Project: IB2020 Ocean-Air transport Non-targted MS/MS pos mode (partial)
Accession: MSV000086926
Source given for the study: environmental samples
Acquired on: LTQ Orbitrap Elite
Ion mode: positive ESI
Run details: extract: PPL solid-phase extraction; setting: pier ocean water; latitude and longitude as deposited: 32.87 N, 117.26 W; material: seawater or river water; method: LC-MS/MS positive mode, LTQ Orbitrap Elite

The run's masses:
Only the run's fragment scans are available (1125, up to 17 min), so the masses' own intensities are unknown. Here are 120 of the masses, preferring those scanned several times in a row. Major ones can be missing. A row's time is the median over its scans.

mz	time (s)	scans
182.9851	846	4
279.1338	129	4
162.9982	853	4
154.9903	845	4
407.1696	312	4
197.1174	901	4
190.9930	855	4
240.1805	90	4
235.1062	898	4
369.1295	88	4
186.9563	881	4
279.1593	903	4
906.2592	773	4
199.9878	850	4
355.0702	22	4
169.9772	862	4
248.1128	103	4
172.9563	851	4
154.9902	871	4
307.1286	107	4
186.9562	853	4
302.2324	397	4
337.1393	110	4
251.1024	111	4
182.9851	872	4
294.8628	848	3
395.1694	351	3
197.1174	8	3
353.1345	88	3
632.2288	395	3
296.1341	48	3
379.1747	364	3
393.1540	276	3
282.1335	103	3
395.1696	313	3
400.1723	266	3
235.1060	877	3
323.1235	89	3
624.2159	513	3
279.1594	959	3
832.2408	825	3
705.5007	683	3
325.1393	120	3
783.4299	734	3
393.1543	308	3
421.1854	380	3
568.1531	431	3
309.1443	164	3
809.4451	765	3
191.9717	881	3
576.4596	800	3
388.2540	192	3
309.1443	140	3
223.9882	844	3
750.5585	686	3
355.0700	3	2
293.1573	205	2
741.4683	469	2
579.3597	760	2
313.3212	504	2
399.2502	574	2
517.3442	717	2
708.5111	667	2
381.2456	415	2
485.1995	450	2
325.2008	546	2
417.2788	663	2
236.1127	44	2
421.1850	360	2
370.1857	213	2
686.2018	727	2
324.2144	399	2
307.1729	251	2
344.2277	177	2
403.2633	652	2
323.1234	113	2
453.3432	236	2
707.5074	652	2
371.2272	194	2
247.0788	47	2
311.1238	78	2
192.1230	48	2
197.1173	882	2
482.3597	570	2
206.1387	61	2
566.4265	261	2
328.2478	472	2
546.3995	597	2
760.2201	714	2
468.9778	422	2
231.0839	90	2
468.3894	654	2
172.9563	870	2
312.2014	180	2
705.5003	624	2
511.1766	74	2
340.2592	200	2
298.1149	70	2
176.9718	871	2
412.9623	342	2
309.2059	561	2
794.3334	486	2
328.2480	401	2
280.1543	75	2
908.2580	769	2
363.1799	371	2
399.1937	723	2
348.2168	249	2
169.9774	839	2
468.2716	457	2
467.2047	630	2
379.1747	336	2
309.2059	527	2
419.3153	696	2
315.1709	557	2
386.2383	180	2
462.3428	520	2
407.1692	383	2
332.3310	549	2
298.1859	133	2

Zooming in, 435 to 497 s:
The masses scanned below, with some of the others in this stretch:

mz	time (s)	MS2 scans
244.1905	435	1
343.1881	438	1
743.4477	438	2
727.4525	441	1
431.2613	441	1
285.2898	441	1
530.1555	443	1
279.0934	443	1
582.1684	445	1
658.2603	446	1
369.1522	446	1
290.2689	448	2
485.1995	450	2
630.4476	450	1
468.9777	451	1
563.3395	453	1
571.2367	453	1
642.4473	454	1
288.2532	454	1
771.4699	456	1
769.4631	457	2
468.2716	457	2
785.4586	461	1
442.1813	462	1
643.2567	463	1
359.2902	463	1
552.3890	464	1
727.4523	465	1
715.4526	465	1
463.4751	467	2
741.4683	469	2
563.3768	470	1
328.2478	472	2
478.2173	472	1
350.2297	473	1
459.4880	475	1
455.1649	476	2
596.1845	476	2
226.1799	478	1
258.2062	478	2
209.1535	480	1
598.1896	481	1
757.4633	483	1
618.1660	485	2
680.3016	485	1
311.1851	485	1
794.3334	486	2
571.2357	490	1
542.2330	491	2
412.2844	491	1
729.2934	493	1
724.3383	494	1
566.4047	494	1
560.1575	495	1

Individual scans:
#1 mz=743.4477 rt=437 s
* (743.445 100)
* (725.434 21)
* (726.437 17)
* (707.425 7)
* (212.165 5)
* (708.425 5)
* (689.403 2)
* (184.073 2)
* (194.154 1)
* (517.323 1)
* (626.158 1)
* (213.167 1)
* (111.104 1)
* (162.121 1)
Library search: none. No formula scored well. Neutral losses: H2O to 725.434, 2 H2O to 707.425.

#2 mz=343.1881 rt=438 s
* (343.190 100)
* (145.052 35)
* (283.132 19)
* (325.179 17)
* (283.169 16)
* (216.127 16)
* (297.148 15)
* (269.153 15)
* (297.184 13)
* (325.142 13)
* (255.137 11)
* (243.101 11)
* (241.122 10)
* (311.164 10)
Likely calcium adduct ion: CaC13H32N2O4Na+.

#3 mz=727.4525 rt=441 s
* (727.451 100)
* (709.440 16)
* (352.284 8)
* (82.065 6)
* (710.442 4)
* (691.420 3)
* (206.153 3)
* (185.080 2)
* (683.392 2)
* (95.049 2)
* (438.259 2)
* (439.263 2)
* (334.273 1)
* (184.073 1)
Ion C41H63N2O9+, likely [M+H]+ of C41H62N2O9; structure open. A better scan would help confirm this.
Peak formulas, by exact mass: 727.451 C41H63N2O9+ precursor; 709.440 C41H61N2O8+; 439.263 C19H39N2O9+; 352.284 C21H38NO3+; 334.273 C21H36NO2+; 206.153 C13H20NO+; 185.080 C9H13O4+; 95.049 C6H7O+; 82.065 C5H8N+

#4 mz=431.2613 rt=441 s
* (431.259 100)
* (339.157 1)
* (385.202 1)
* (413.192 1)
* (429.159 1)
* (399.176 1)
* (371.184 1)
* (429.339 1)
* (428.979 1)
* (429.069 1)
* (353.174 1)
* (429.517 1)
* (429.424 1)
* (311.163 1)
Composition C20H40NaO8+; not identified further. This ion alone may not settle the call.

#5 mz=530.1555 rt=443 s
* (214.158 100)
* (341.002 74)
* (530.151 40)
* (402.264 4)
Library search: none. Candidate ion formulas, none certain: C28H24N3O8+, score 0.38.

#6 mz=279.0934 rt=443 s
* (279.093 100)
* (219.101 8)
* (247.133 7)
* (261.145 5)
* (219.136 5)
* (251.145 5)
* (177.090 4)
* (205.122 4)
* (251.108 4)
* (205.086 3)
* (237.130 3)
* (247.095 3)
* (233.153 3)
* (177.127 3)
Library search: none. No formula scored well.

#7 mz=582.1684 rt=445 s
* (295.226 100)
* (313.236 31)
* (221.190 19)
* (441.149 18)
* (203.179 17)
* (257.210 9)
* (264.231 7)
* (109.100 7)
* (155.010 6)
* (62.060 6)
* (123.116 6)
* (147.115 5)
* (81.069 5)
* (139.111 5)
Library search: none. No formula scored well. Fragments with one fitting formula: 123.116 C9H15+, 109.100 C8H13+, 62.060 C2H8NO+.

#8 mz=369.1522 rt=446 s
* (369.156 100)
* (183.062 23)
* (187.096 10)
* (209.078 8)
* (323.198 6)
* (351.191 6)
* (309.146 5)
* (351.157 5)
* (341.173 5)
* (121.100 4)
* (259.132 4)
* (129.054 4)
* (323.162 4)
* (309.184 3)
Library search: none. No formula scored well. Fragments with one fitting formula: 129.054 C6H9O3+, 121.100 C9H13+.

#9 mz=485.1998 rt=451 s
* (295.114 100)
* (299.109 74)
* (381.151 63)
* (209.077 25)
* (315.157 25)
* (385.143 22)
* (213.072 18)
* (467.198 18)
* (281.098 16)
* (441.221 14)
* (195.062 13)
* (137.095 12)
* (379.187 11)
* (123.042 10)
Ion C21H34NaO11+, likely [M+Na]+ of C21H34O11; structure open. Likely class: Carboxylic acids and derivatives. A better scan would help confirm this.
Chance of each structure for C21H34O11 [M+Na]+: COC(=O)CC(C)OC(=O)CC(C)OC(=O)CC(C)OC(=O)CC(C)OC(=O)CC(C)O (in silico) (0.21); other (0.79)
Peak formulas, by exact mass: 381.151 C17H26NaO8+; 315.157 C19H23O4+; 299.109 C12H20NaO7+; 295.114 C13H20NaO6+; 281.098 C12H18NaO6+; 213.072 C8H14NaO5+; 209.077 C9H14NaO4+; 195.062 C8H12NaO4+; 137.095 C9H13O+; 123.042 C5H8NaO2+

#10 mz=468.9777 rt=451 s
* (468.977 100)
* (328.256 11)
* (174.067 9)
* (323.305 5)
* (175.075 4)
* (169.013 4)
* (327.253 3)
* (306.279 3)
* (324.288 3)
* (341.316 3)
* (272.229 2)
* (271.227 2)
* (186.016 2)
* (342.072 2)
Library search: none. No formula scored well.

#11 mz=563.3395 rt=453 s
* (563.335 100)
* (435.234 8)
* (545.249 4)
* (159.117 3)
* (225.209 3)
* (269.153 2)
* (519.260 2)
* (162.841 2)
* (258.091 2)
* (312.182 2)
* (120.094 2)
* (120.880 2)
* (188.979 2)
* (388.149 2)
Tentative composition C26H52NaO11+. This ion alone may not settle the call.

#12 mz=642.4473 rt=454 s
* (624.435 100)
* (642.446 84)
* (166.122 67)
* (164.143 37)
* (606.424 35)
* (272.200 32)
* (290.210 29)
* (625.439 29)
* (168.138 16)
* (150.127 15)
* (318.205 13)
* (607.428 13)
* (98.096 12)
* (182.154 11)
Ion C37H60N3O6+, likely [M+H]+ of C37H59N3O6; structure open.
Peak formulas, by exact mass: 642.446 C37H60N3O6+ precursor; 624.435 C37H58N3O5+; 606.424 C37H56N3O4+; 318.205 C19H28NO3+; 290.210 C18H28NO2+; 272.200 C18H26NO+; 182.154 C11H20NO+; 168.138 C10H18NO+; 166.122 C10H16NO+; 164.143 C11H18N+; 150.127 C10H16N+; 98.096 C6H12N+

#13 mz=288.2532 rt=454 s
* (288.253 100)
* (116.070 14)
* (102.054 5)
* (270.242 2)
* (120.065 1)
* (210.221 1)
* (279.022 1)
[M+H]+ of C16H33NO3; a weak lead is 2-(dodecylamino)-3-hydroxybutanoic acid, CCCCCCCCCCCCNC(C(=O)O)C(C)O or something close to it.
Peak formulas, by exact mass: 288.253 C16H34NO3+ precursor; 270.242 C16H32NO2+; 210.221 C14H28N+; 120.065 C4H10NO3+; 116.070 C5H10NO2+; 102.054 C4H8NO2+

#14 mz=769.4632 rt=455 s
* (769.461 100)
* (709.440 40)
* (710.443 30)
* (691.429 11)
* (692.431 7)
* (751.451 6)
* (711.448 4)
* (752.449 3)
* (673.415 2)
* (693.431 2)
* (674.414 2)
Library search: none. No formula scored well. Neutral losses: H2O to 751.451, C2H4O2 to 709.440.

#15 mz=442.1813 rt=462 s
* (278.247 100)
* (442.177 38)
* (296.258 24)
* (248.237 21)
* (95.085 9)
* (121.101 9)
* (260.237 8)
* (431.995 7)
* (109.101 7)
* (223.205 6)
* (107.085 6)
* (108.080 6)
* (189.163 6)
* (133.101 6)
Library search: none. No formula scored well. Fragments with one fitting formula: 133.101 C10H13+, 121.101 C9H13+, 109.101 C8H13+, 108.080 C7H10N+, 107.085 C8H11+, 95.085 C7H11+.

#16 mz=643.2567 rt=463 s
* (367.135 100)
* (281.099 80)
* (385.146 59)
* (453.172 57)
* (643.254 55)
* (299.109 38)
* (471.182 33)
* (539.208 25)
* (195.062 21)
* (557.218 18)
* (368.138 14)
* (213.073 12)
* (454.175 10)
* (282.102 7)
Likely CC(O)CC(=O)OC(C)CC(=O)OC(C)CC(=O)OC(C)CC(=O)OC(C)CC(=O)OC(C)CC(=O)OC(C)CC(=O)O (C28H44O15, [M+Na]+). Likely class: Carboxylic acids and derivatives.
Chance of each structure for C28H44O15 [M+Na]+: CC(O)CC(=O)OC(C)CC(=O)OC(C)CC(=O)OC(C)CC(=O)OC(C)CC(=O)OC(C)CC(=O)OC(C)CC(=O)O (0.80); other (0.20)
Peak formulas, by exact mass: 643.254 C28H44NaO15+ precursor; 557.218 C24H38NaO13+; 539.208 C24H36NaO12+; 471.182 C20H32NaO11+; 453.172 C20H30NaO10+; 385.146 C16H26NaO9+; 367.135 C16H24NaO8+; 299.109 C12H20NaO7+; 281.099 C12H18NaO6+; 213.073 C8H14NaO5+; 195.062 C8H12NaO4+

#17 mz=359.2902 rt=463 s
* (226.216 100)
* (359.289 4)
Ion C19H39N2O4+, likely [M+H]+ of C19H38N2O4; structure open. A better scan would help confirm this.
Chance of each structure for C19H38N2O4 [M+H]+: CCCCCCCCCCCC(=O)NCCN(CCO)CCC(=O)O (0.11); other (0.89)
Peak formulas, by exact mass: 359.289 C19H39N2O4+ precursor; 226.216 C14H28NO+

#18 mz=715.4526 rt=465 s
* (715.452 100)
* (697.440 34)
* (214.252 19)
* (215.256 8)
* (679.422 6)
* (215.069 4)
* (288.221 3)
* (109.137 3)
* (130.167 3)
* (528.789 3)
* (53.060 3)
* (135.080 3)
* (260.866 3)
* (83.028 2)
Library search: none. Candidate ion formulas, none certain: C40H63N2O9+, score 0.61. The first would be C40H62N2O9 as [M+H]+. Under C40H63N2O9+: fragment formulas: 697.440 C40H61N2O8+, 215.069 C13H11O3+, 214.252 C14H32N+, 135.080 C9H11O+. Neutral losses: H2O to 697.440.

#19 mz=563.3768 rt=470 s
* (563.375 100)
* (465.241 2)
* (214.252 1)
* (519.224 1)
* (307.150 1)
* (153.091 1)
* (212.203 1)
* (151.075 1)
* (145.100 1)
Composition C27H56NaO10+; not identified further. This ion alone may not settle the call.

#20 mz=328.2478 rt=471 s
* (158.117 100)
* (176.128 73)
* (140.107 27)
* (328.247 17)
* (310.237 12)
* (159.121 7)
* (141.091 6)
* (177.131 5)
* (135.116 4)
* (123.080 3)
Level 2: C18H33NO4 | [M+H]+ | CC(C)CC1NC(=O)CCCCCCCC(C)OC(=O)CC1O.
Peak formulas, by exact mass: 328.247 C18H34NO4+ precursor; 310.237 C18H32NO3+; 176.128 C8H18NO3+; 158.117 C8H16NO2+; 140.107 C8H14NO+; 135.116 C10H15+; 123.080 C8H11O+

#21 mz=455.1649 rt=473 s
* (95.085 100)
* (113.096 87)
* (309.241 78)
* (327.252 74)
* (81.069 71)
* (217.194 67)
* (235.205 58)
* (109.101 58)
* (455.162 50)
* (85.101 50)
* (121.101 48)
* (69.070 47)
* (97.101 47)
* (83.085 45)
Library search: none. No formula scored well. Fragments with one fitting formula: 121.101 C9H13+, 113.096 C7H13O+, 109.101 C8H13+, 97.101 C7H13+, 95.085 C7H11+, 85.101 C6H13+, 83.085 C6H11+, 81.069 C6H9+, 69.070 C5H9+.

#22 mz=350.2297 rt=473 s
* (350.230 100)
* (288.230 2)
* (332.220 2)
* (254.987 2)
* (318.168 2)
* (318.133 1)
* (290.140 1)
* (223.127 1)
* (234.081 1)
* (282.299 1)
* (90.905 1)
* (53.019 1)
Appears at about the same time as scan 20, and together they fit one molecule, C18H33NO4, as [M+H]+ there and [M+Na]+ here. The ion is then C18H33NNaO4+.

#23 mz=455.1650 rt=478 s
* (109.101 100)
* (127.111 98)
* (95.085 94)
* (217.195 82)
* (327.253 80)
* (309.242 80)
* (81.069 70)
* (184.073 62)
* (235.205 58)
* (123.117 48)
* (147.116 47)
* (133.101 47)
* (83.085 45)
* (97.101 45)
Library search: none. Candidate ion formulas, none certain: C16H33NaO11P+, score 0.22; C20H27N2O10+, score 0.11. Fragments with one fitting formula: 147.116 C11H15+, 133.101 C10H13+, 127.111 C8H15O+, 123.117 C9H15+, 109.101 C8H13+, 97.101 C7H13+, 95.085 C7H11+, 83.085 C6H11+, 81.069 C6H9+.

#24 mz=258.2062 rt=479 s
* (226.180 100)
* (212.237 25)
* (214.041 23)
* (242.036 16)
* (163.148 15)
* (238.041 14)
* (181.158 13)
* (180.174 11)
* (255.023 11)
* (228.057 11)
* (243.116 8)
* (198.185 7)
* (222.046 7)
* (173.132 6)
Ion C14H28NO3+, likely [M+H]+ of C14H27NO3; structure open. A better scan would help confirm this.
Peak formulas, by exact mass: 226.180 C13H24NO2+; 198.185 C12H24NO+; 181.158 C12H21O+; 180.174 C12H22N+; 173.132 C13H17+; 163.148 C12H19+

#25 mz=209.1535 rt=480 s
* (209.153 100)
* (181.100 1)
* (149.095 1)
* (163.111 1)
Composition C13H21O2+; not identified further.
Peak formulas, by exact mass: 209.153 C13H21O2+ precursor; 163.111 C11H15O+; 149.095 C10H13O+

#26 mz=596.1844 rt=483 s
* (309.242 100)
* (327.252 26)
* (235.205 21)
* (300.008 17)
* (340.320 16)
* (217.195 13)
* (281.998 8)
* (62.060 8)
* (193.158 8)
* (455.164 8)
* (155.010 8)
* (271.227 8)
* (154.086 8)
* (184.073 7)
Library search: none. No formula scored well. Fragments with one fitting formula: 154.086 C8H12NO2+, 62.060 C2H8NO+.

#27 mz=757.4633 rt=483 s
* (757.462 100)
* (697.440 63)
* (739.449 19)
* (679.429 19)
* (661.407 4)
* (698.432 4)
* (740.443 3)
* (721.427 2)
Ion C42H65N2O10+, likely [M+H]+ of C42H64N2O10; structure open.
Chance of each structure for C42H64N2O10 [M+H]+: CNCCNCC1(O)C2OC(=O)C=C2C2C(CC3(O)C2(C)CCC2C3(O)CC3CC(C(C)C4CCCC4)CCC4C(O)CCC2(C=O)C34OC(C)=O)C1O (in silico) (0.05); CNCCNCC1(O)C2OC(=O)C=C2C2C(CC3(OC(C)=O)C2(C)CCC2C3(O)CC3CC(C(C)C4CCCC4)CCC4C(O)CCC2(C=O)C34O)C1O (in silico) (0.03); CNCCNCC1(O)C2OC(=O)C=C2C2C(CC3(O)C2(C)CCC2C3(O)CC3CC(C(C)C4CCCC4)CCC4C(OC(C)=O)CCC2(C=O)C34O)C1O (in silico) (0.03); other (0.89)
Peak formulas, by exact mass: 757.462 C42H65N2O10+ precursor; 739.449 C42H63N2O9+; 697.440 C40H61N2O8+; 679.429 C40H59N2O7+; 661.407 C41H57O7+

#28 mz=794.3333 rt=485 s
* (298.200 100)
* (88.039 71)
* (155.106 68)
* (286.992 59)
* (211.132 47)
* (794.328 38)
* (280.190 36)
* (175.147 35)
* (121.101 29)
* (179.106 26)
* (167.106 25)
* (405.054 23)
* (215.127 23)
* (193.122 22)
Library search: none. No formula scored well. Fragments with one fitting formula: 167.106 C10H15O2+, 155.106 C9H15O2+, 121.101 C9H13+, 88.039 C3H6NO2+.

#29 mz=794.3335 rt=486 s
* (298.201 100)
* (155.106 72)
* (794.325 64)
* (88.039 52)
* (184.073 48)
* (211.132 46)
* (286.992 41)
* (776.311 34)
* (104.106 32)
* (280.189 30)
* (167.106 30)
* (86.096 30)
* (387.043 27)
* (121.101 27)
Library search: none. No formula scored well. Fragments with one fitting formula: 167.106 C10H15O2+, 155.106 C9H15O2+, 121.101 C9H13+, 104.106 C5H14NO+, 88.039 C3H6NO2+, 86.096 C5H12N+. Often a marker: 104.106 (choline); isomers are possible.

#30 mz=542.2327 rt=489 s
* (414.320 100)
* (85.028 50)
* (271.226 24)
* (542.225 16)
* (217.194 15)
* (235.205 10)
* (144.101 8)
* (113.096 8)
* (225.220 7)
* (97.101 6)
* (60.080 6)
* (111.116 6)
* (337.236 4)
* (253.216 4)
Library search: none. No formula scored well. Fragments with one fitting formula: 144.101 C7H14NO2+, 113.096 C7H13O+, 111.116 C8H15+, 97.101 C7H13+, 85.028 C4H5O2+, 60.080 C3H10N+. Often a marker: 85.028 (the acylcarnitine marker); isomers are possible.

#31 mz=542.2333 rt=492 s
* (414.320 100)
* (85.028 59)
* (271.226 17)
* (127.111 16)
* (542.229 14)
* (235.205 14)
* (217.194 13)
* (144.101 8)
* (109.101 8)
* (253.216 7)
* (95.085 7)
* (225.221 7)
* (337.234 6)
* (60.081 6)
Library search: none. No formula scored well. Fragments with one fitting formula: 144.101 C7H14NO2+, 127.111 C8H15O+, 109.101 C8H13+, 95.085 C7H11+, 85.028 C4H5O2+. Often a marker: 85.028 (the acylcarnitine marker); isomers are possible.

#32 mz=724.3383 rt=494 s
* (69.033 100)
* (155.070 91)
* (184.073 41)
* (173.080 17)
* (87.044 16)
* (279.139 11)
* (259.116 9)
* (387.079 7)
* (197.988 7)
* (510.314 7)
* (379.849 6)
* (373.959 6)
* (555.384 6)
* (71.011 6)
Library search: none. No formula scored well. Fragments with one fitting formula: 173.080 C8H13O4+, 155.070 C8H11O3+, 87.044 C4H7O2+, 69.033 C4H5O+.

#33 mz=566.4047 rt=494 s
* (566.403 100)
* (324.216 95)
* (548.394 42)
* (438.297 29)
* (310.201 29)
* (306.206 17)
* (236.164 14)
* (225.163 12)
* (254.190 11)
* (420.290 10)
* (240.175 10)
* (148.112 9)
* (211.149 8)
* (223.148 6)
Tentative composition C32H56NO7+.
Peak formulas, by exact mass: 566.403 C32H56NO7+ precursor; 548.394 C32H54NO6+; 324.216 C18H30NO4+; 310.201 C17H28NO4+; 306.206 C18H28NO3+; 254.190 C18H24N+; 240.175 C17H22N+; 236.164 C14H22NO2+; 225.163 C17H21+; 223.148 C17H19+; 148.112 C10H14N+

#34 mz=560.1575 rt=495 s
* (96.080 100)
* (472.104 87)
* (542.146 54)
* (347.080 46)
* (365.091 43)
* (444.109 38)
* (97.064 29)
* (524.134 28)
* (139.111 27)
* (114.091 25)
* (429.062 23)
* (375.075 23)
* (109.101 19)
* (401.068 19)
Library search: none. Candidate ion formulas, none certain: C27H30NO10S+, score 0.18. Neutral losses: H2O to 542.146, 2 H2O to 524.134. Fragments with one fitting formula: 139.111 C9H15O+, 114.091 C6H12NO+, 109.101 C8H13+, 97.064 C6H9O+, 96.080 C6H10N+.

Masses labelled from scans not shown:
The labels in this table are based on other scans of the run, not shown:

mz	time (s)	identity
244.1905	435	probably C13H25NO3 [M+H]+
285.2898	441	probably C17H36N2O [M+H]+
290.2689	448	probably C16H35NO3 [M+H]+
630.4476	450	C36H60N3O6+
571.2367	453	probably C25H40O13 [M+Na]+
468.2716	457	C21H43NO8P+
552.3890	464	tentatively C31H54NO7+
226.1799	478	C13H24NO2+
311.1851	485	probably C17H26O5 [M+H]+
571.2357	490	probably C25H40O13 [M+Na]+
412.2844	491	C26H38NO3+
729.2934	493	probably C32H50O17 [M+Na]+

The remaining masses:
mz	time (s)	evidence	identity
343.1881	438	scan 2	probably a calcium adduct ion
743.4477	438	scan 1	no label
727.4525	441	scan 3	probably C41H62N2O9 [M+H]+
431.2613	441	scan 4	probably C20H40NaO8+
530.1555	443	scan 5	no label
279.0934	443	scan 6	no label
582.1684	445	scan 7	no label
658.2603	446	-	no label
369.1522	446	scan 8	no label
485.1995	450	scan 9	probably C21H34O11 [M+Na]+
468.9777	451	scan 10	no label
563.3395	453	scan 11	tentatively C26H52NaO11+
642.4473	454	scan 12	probably C37H59N3O6 [M+H]+
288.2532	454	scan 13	tentatively 2-(dodecylamino)-3-hydroxybutanoic acid or an isomer, C16H33NO3 [M+H]+
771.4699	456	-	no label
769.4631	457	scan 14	no label
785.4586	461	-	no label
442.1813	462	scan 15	no label
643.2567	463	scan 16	likely CC(O)CC(=O)OC(C)CC(=O)OC(C)CC(=O)OC(C)CC(=O)OC(C)CC(=O)OC(C)CC(=O)OC(C)CC(=O)O, C28H44O15 [M+Na]+, usually a lab contaminant
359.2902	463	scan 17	probably C19H38N2O4 [M+H]+
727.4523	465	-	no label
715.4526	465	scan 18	no label
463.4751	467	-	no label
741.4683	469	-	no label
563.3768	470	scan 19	probably C27H56NaO10+
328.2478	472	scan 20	putatively CC(C)CC1NC(=O)CCCCCCCC(C)OC(=O)CC1O, C18H33NO4 [M+H]+
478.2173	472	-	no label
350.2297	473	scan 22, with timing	probably [M+Na]+ of the molecule that gives 328.2478 (putatively CC(C)CC1NC(=O)CCCCCCCC(C)OC(=O)CC1O)
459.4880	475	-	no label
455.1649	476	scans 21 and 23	no label
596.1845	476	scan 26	no label
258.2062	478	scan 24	probably C14H27NO3 [M+H]+
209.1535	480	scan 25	C13H21O2+
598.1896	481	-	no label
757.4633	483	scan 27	probably C42H64N2O10 [M+H]+
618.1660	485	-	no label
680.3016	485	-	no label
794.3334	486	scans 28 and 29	no label
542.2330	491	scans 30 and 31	no label
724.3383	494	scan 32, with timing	probably [M+NH4]+ of the molecule that gives 729.2934 (C32H50O17)
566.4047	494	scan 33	tentatively C32H56NO7+
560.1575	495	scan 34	no label

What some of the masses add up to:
- At 472 s, 2 masses probably come from one molecule, putatively CC(C)CC1NC(=O)CCCCCCCC(C)OC(=O)CC1O (C18H33NO4): 328.2478 [M+H]+ and 350.2297 [M+Na]+.
- At 493 s, 2 masses probably come from one molecule, C32H50O17: 729.2934 [M+Na]+ and 724.3383 [M+NH4]+.